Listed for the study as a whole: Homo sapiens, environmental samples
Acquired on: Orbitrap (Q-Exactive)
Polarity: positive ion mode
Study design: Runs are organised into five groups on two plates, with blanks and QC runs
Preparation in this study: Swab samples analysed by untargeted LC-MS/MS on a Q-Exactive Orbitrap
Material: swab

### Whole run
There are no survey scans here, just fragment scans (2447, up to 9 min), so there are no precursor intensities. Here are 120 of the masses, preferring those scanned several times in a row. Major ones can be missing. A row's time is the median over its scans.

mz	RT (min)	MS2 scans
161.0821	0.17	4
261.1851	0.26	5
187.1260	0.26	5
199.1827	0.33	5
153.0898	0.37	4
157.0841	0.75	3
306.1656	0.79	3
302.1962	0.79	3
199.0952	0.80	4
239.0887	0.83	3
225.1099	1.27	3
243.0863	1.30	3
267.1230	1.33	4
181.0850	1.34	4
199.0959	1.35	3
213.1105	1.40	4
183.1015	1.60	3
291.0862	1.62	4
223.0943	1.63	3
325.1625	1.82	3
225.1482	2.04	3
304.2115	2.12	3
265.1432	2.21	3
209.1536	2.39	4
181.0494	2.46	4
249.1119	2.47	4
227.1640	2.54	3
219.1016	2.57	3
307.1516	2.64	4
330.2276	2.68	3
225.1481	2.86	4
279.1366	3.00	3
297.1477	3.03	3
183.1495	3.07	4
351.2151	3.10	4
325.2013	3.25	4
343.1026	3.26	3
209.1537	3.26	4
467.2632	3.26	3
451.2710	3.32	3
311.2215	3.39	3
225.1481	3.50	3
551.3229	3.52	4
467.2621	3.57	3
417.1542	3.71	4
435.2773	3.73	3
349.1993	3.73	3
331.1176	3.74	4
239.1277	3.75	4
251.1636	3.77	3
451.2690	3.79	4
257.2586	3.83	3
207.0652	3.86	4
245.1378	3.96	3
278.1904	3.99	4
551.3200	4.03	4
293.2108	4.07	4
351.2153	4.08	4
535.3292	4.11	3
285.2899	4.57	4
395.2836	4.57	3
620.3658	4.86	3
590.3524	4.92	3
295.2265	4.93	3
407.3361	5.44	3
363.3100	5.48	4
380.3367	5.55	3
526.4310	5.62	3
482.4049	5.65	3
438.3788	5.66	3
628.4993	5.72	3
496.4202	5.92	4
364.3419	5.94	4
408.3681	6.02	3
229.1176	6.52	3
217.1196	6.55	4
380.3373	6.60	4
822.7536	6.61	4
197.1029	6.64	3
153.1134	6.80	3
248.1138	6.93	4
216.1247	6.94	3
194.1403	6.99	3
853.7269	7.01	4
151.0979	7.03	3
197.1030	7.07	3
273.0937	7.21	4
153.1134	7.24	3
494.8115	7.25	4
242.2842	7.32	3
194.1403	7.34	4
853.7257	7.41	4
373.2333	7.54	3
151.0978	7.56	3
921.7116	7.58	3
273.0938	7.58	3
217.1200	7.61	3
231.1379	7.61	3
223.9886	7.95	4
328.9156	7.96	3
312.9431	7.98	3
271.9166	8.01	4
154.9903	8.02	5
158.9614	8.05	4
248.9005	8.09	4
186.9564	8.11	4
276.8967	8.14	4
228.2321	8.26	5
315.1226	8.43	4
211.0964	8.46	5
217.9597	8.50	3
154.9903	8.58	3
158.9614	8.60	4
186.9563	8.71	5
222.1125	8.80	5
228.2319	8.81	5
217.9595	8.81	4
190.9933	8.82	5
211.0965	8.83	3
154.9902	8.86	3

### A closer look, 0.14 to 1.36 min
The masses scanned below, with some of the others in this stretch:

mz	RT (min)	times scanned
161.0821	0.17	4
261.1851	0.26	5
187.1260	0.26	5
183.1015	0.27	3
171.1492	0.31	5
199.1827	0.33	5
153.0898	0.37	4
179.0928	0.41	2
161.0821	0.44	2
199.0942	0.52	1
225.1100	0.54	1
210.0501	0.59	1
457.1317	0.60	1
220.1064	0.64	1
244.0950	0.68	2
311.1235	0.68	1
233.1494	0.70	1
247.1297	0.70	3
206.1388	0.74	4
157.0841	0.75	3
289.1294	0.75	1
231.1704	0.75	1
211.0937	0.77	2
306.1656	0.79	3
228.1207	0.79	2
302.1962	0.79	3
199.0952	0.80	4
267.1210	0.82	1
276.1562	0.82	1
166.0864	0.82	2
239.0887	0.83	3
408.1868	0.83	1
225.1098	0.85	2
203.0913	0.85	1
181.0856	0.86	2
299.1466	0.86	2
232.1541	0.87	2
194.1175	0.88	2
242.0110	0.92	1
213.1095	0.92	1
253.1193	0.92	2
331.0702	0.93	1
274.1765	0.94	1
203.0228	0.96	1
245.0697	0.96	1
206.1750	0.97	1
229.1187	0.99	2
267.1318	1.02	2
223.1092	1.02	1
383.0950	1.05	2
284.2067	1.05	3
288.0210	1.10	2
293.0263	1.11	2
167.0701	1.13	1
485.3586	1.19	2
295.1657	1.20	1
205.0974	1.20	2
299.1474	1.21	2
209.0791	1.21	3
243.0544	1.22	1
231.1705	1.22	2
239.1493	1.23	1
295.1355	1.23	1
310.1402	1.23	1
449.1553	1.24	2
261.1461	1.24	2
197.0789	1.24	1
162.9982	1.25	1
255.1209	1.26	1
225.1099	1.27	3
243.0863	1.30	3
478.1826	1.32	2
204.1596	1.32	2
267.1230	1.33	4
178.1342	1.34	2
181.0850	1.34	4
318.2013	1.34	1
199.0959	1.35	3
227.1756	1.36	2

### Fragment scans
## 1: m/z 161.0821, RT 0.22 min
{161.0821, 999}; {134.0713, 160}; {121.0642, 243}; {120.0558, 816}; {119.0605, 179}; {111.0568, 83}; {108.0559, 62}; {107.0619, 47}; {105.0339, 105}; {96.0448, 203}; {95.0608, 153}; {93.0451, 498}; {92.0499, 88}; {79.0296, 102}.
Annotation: Composition C8H9N4+; not identified further.
Peak assignments: 79.0296: C4H3N2+; 92.0499: C6H6N+; 93.0451: C5H5N2+; 95.0608: C5H7N2+; 108.0559: C5H6N3+; 119.0605: C7H7N2+; 120.0558: C6H6N3+; 121.0642: C6H7N3+•; 134.0713: C7H8N3+; 161.0821: precursor

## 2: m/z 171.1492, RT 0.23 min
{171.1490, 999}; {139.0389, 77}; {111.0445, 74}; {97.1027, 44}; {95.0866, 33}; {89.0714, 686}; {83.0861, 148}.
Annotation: Likely formula C9H18N2O ([M+H]+, ion C9H19N2O+).
Peak assignments: 83.0861: C6H11+; 89.0714: C3H9N2O+; 95.0866: C7H11+; 171.1490: precursor
Candidates for C9H18N2O [M+H]+, with the chance of each: 0.25 3-Cyclohexyl-1,1-dimethylurea, CN(C)C(=O)NC1CCCCC1; 0.05 1-Cyclohexyl-3-ethylurea, CCNC(=O)NC1CCCCC1; 0.70 something else

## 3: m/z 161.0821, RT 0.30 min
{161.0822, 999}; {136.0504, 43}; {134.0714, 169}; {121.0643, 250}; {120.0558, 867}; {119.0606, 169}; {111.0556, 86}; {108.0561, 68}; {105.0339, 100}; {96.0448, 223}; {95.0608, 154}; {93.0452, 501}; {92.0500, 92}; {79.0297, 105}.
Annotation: Composition C8H9N4+; not identified further.
Peak assignments: 79.0297: C4H3N2+; 92.0500: C6H6N+; 93.0452: C5H5N2+; 95.0608: C5H7N2+; 108.0561: C5H6N3+; 119.0606: C7H7N2+; 120.0558: C6H6N3+; 121.0643: C6H7N3+•; 134.0714: C7H8N3+; 161.0822: precursor

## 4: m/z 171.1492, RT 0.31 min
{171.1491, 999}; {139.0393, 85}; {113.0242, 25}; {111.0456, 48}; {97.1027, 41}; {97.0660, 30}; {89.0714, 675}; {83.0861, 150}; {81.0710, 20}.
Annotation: Likely formula C9H18N2O ([M+H]+, ion C9H19N2O+).
Peak assignments: 83.0861: C6H11+; 89.0714: C3H9N2O+; 171.1491: precursor
Candidates for C9H18N2O [M+H]+, with the chance of each: 0.25 3-Cyclohexyl-1,1-dimethylurea, CN(C)C(=O)NC1CCCCC1; 0.05 1-Cyclohexyl-3-ethylurea, CCNC(=O)NC1CCCCC1; 0.70 something else

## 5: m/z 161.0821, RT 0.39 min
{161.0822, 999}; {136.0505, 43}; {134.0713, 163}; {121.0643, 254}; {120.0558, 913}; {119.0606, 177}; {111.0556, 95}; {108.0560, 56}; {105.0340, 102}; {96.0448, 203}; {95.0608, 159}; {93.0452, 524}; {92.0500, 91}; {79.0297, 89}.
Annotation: Composition C8H9N4+; not identified further.
Peak assignments: 79.0297: C4H3N2+; 92.0500: C6H6N+; 93.0452: C5H5N2+; 95.0608: C5H7N2+; 108.0560: C5H6N3+; 119.0606: C7H7N2+; 120.0558: C6H6N3+; 121.0643: C6H7N3+•; 134.0713: C7H8N3+; 161.0822: precursor

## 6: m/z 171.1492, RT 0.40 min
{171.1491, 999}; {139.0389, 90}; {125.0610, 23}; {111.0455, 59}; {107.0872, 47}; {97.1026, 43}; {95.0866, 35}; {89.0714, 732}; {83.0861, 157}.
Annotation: Likely formula C9H18N2O ([M+H]+, ion C9H19N2O+).
Peak assignments: 83.0861: C6H11+; 89.0714: C3H9N2O+; 95.0866: C7H11+; 171.1491: precursor
Candidates for C9H18N2O [M+H]+, with the chance of each: 0.25 3-Cyclohexyl-1,1-dimethylurea, CN(C)C(=O)NC1CCCCC1; 0.05 1-Cyclohexyl-3-ethylurea, CCNC(=O)NC1CCCCC1; 0.70 something else

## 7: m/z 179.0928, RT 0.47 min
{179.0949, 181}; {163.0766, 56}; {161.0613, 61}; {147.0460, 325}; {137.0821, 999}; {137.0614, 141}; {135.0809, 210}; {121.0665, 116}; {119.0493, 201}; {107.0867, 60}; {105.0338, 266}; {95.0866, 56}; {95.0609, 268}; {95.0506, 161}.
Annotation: Best ion formula, uncertain: C8H11N4O+. A better scan would help confirm this.
Peak assignments: 95.0609: C5H7N2+; 137.0821: C6H9N4+; 179.0949: precursor

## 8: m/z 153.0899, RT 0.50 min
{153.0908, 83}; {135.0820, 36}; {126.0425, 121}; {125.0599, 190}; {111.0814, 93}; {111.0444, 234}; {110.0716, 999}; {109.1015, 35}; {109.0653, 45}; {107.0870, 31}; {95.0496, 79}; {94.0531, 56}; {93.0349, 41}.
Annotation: Likely formula C9H12O2 ([M+H]+, ion C9H13O2+).

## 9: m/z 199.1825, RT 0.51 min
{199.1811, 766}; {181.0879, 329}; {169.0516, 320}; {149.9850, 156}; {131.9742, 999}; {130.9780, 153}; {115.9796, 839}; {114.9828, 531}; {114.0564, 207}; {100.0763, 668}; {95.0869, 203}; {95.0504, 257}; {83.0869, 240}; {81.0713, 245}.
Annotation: Small ions: 100.0763 C5H10NO+. No formula scored well. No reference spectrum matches.

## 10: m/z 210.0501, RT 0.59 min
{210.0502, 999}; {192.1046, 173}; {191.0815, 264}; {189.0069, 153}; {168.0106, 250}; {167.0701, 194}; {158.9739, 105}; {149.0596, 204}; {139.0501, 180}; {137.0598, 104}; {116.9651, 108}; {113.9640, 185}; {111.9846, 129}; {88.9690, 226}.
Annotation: Small ions: 139.0501 C6H7N2O2+. No formula scored well. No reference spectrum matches.

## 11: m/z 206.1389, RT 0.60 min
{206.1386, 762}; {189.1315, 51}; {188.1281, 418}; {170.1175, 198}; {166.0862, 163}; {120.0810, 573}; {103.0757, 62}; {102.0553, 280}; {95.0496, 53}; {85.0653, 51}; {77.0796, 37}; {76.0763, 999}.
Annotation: Composition C9H20NO4+; not identified further.
Peak assignments: 76.0763: C3H10NO+; 85.0653: C5H9O+; 95.0496: C6H7O+; 102.0553: C4H8NO2+; 103.0757: C5H11O2+; 120.0810: C8H10N+; 170.1175: C9H16NO2+; 188.1281: C9H18NO3+; 206.1386: precursor

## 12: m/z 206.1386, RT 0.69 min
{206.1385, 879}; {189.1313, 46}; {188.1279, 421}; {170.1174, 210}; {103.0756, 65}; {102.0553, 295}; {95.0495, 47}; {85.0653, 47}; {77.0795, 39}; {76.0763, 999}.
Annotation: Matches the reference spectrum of Dexpanthenol. Formula C9H19NO4, ion [M+H]+, structure CC(C)(CO)C(O)C(=O)NCCCO.
Peak assignments: 76.0763: C3H10NO+; 85.0653: C5H9O+; 95.0495: C6H7O+; 102.0553: C4H8NO2+ (*C(=O)NCCCO); 103.0756: C5H11O2+ (*C(O)C(C)(C)CO); 170.1174: C9H16NO2+; 188.1279: C9H18NO3+; 206.1385: precursor

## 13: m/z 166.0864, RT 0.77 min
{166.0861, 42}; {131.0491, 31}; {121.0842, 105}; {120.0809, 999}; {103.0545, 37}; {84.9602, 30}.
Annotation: Composition C9H12NO2+; not identified further. Possibly formed in the source.
Peak assignments: 120.0809: C8H10N+; 166.0861: precursor

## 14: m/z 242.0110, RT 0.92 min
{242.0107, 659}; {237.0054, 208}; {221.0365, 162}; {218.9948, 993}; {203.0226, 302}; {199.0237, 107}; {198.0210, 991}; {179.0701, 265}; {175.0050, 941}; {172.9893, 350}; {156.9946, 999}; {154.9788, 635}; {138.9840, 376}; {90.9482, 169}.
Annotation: Reads as iron adduct ion (FeC8H12NO4+).

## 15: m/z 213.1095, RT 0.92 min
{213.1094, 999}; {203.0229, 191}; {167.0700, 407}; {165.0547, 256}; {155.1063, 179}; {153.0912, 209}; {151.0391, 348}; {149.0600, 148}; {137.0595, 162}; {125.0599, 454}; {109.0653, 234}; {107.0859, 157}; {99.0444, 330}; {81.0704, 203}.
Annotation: Best ion formula, uncertain: C9H18NaO4+. This spectrum alone may not be enough to confirm it.

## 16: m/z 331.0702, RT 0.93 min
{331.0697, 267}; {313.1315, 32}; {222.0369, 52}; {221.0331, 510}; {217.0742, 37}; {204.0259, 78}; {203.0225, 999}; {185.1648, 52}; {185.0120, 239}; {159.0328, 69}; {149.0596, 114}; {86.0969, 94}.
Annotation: Precursor loses C6H10O4 to 185.0120. Small ions: 86.0969 C5H12N+. No formula scored well. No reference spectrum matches.

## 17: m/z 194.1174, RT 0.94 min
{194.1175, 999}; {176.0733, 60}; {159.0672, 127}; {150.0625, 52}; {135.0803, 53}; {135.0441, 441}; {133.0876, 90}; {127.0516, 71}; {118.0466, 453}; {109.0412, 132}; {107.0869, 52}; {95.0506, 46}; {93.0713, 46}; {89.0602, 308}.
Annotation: Composition C11H16NO2+; not identified further.

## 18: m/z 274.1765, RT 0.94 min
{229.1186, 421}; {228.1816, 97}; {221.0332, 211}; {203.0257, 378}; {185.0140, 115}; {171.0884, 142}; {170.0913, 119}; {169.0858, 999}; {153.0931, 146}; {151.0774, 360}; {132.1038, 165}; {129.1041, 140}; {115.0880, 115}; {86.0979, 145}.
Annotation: Composition C12H24N3O4+; not identified further. A better scan would help confirm this.

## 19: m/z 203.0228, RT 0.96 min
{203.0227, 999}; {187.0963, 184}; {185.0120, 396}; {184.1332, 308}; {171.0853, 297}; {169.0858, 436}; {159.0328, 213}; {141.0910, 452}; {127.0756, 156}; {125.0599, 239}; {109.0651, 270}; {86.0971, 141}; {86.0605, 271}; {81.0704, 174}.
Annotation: Precursor loses H2O to 185.0120, CO2 to 159.0328. Small ions: 86.0605 C4H8NO+. No formula scored well. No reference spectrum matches.

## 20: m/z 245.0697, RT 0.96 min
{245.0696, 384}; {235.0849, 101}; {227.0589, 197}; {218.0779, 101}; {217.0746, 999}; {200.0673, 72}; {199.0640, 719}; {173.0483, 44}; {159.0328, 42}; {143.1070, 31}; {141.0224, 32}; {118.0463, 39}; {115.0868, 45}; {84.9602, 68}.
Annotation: Likely metal adduct ion.

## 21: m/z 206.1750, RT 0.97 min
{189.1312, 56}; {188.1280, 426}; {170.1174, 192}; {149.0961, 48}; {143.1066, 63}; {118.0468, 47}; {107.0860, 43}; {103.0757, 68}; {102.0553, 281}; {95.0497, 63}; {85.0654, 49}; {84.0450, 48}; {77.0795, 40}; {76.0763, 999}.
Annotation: Best ion formula, uncertain: C10H24NO3+.
Peak assignments: 76.0763: C3H10NO+; 84.0450: C4H6NO+; 85.0654: C5H9O+; 95.0497: C6H7O+; 102.0553: C4H8NO2+; 103.0757: C5H11O2+; 107.0860: C8H11+; 143.1066: C8H15O2+

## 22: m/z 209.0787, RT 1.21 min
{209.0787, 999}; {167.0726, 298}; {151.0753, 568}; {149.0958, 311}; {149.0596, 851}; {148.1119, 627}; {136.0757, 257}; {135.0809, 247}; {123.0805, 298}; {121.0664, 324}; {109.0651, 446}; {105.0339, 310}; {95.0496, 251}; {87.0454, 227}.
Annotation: Small ions: 136.0757 C8H10NO+, 123.0805 C8H11O+, 109.0651 C7H9O+, 95.0496 C6H7O+. Often a marker: 136.0757 (tyrosine immonium); isomers are possible. No formula scored well. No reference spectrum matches.

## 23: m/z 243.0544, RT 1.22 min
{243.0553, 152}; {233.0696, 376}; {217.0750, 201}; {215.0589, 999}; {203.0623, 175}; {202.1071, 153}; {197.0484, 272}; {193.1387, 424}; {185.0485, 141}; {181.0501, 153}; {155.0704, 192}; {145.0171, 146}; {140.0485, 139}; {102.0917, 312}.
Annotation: Precursor loses CO to 215.0589, CH2O2 to 197.0484. Small ions: 155.0704 C8H11O3+. No formula scored well. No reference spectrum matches.

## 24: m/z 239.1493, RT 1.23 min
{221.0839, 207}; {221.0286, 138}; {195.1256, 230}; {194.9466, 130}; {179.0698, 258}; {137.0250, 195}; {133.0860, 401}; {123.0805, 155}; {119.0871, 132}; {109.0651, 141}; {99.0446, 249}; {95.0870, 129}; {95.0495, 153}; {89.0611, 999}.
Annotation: Composition C10H23O6+; not identified further. A better scan would help confirm this.

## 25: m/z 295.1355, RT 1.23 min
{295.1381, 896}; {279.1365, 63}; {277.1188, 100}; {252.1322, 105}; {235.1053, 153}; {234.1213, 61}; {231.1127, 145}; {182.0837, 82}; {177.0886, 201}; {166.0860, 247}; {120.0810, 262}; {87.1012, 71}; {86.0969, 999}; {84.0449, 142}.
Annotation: Small ions: 86.0969 C5H12N+, 84.0449 C4H6NO+. Often a marker: 86.0969 (leucine or isoleucine immonium); isomers are possible. No formula scored well. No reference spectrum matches.

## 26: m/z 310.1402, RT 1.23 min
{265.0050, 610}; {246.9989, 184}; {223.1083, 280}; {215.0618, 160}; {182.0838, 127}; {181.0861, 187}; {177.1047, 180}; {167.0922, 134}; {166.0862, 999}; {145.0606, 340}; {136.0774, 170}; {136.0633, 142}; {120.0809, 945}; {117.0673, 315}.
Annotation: Likely formula C14H19N3O5 ([M+H]+, ion C14H20N3O5+). A better scan would help confirm this.
Peak assignments: 120.0809: C8H10N+; 136.0633: C7H8N2O+•; 145.0606: C5H9N2O3+; 166.0862: C9H12NO2+; 181.0861: C10H13O3+; 182.0838: C12H10N2+•; 223.1083: C11H15N2O3+
Candidates for C14H19N3O5 [M+H]+, with the chance of each: 0.47 Ser-Gly-Phe, NC(CO)C(=O)NCC(=O)NC(Cc1ccccc1)C(=O)O; 0.53 something else

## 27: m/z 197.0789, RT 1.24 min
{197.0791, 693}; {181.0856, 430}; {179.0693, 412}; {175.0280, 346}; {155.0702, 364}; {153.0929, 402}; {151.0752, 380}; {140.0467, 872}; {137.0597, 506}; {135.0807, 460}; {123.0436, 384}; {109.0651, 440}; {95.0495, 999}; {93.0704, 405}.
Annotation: Best ion formula, uncertain: C8H14NaO4+. A better scan would help confirm this.

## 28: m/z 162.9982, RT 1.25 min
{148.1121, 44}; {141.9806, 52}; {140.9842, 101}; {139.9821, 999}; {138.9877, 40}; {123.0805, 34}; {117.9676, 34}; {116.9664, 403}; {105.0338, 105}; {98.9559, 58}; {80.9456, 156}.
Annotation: Likely inorganic or metal-containing ion.

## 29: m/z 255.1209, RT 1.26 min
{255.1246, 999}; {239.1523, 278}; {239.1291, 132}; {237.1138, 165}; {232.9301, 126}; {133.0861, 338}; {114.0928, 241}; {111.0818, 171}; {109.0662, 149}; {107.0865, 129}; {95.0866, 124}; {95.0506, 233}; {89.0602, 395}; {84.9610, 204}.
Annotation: Small ions: 133.0861 C6H13O3+, 89.0602 C4H9O2+. Often a marker: 133.0861 (polyethylene glycol unit), 89.0602 (polyethylene glycol unit); isomers are possible. No formula scored well. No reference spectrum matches.

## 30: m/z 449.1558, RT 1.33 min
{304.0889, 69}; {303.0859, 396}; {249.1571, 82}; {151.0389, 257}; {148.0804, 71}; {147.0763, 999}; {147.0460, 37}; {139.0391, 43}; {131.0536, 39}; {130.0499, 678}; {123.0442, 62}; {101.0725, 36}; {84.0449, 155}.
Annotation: Likely formula C21H24N2O9 ([M+H]+, ion C21H25N2O9+).
Peak assignments: 84.0449: C4H6NO+; 123.0442: C7H7O2+; 130.0499: C5H8NO3+; 139.0391: C7H7O3+; 147.0763: C5H11N2O3+; 151.0389: C8H7O3+; 303.0859: C16H15O6+
Candidates for C21H24N2O9 [M+H]+, with the chance of each: 0.15 NC(=O)CCC(NCc1c(O)cc(O)c2c1OC(c1ccc(O)c(O)c1)C(O)C2)C(=O)O (in silico); 0.85 something else

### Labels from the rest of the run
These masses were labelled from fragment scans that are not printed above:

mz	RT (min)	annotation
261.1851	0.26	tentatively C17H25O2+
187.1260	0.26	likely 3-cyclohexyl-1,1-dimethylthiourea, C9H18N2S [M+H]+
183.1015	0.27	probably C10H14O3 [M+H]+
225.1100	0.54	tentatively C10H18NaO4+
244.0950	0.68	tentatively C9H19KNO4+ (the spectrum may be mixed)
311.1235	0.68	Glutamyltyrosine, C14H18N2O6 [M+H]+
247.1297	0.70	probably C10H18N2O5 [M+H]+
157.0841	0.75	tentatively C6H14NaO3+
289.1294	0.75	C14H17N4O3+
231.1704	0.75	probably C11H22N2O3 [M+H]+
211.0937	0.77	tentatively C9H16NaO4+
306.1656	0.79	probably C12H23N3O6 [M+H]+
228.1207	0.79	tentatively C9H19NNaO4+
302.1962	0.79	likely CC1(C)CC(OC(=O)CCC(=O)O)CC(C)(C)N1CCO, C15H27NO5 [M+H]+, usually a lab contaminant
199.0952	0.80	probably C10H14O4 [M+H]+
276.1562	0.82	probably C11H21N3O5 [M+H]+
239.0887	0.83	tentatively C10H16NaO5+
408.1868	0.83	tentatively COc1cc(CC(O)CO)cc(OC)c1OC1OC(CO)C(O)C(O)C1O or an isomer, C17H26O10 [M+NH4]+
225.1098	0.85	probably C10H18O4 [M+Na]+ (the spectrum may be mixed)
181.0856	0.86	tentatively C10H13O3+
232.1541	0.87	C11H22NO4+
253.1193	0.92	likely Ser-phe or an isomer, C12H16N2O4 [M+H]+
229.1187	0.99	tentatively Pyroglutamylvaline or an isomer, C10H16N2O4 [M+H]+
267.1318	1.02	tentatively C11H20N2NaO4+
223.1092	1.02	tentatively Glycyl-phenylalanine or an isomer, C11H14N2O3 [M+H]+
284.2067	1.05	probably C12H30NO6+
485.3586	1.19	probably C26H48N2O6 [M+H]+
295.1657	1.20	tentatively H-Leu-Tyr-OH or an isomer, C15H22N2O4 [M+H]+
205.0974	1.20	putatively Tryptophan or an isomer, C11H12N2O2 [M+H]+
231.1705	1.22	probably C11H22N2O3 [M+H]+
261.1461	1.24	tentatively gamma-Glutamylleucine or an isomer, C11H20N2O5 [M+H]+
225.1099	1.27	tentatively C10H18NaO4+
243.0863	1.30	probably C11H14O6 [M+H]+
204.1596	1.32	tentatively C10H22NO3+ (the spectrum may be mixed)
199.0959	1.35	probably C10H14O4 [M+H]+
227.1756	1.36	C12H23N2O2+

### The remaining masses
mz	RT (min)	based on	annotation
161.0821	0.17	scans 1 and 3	C8H9N4+
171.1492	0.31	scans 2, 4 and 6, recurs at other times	probably C9H18N2O [M+H]+ (perhaps background, or a peak's tail)
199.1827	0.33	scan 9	unknown
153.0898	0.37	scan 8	probably C9H12O2 [M+H]+
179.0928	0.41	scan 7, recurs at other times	tentatively C8H11N4O+ (perhaps background, or a peak's tail)
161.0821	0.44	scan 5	C8H9N4+
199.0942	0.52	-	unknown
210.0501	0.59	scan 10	unknown
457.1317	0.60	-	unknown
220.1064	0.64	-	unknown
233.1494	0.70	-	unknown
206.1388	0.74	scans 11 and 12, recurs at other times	putatively Dexpanthenol, C9H19NO4 [M+H]+ (perhaps background, or a peak's tail)
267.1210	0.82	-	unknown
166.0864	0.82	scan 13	C9H12NO2+
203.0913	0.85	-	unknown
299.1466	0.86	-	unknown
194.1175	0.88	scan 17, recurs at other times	probably C11H16NO2+ (perhaps background, or a peak's tail)
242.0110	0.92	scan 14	probably an iron adduct ion
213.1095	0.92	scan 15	tentatively C9H18NaO4+
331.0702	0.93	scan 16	unknown
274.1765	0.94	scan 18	probably C12H24N3O4+
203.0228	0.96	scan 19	unknown
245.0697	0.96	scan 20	probably a metal adduct ion
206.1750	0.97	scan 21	tentatively C10H24NO3+
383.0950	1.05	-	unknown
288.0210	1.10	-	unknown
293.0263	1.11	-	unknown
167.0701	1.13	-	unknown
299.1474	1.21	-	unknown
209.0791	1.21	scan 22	unknown
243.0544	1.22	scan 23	unknown
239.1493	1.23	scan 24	probably C10H23O6+
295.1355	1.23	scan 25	unknown
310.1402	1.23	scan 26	probably C14H19N3O5 [M+H]+
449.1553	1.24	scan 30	probably C21H24N2O9 [M+H]+
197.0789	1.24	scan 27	tentatively C8H14NaO4+
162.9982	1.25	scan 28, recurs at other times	probably an inorganic or metal-containing ion (perhaps background, or a peak's tail)
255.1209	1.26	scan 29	unknown
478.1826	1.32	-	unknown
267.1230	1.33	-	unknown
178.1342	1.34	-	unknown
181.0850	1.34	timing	probably [M+H-H2O]+ of the molecule that gives 199.0959 (C10H14O4)
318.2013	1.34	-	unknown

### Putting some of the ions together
- At 1.35 min, 2 masses probably come from one molecule, C10H14O4: 199.0959 [M+H]+ and 181.0850 [M+H-H2O]+.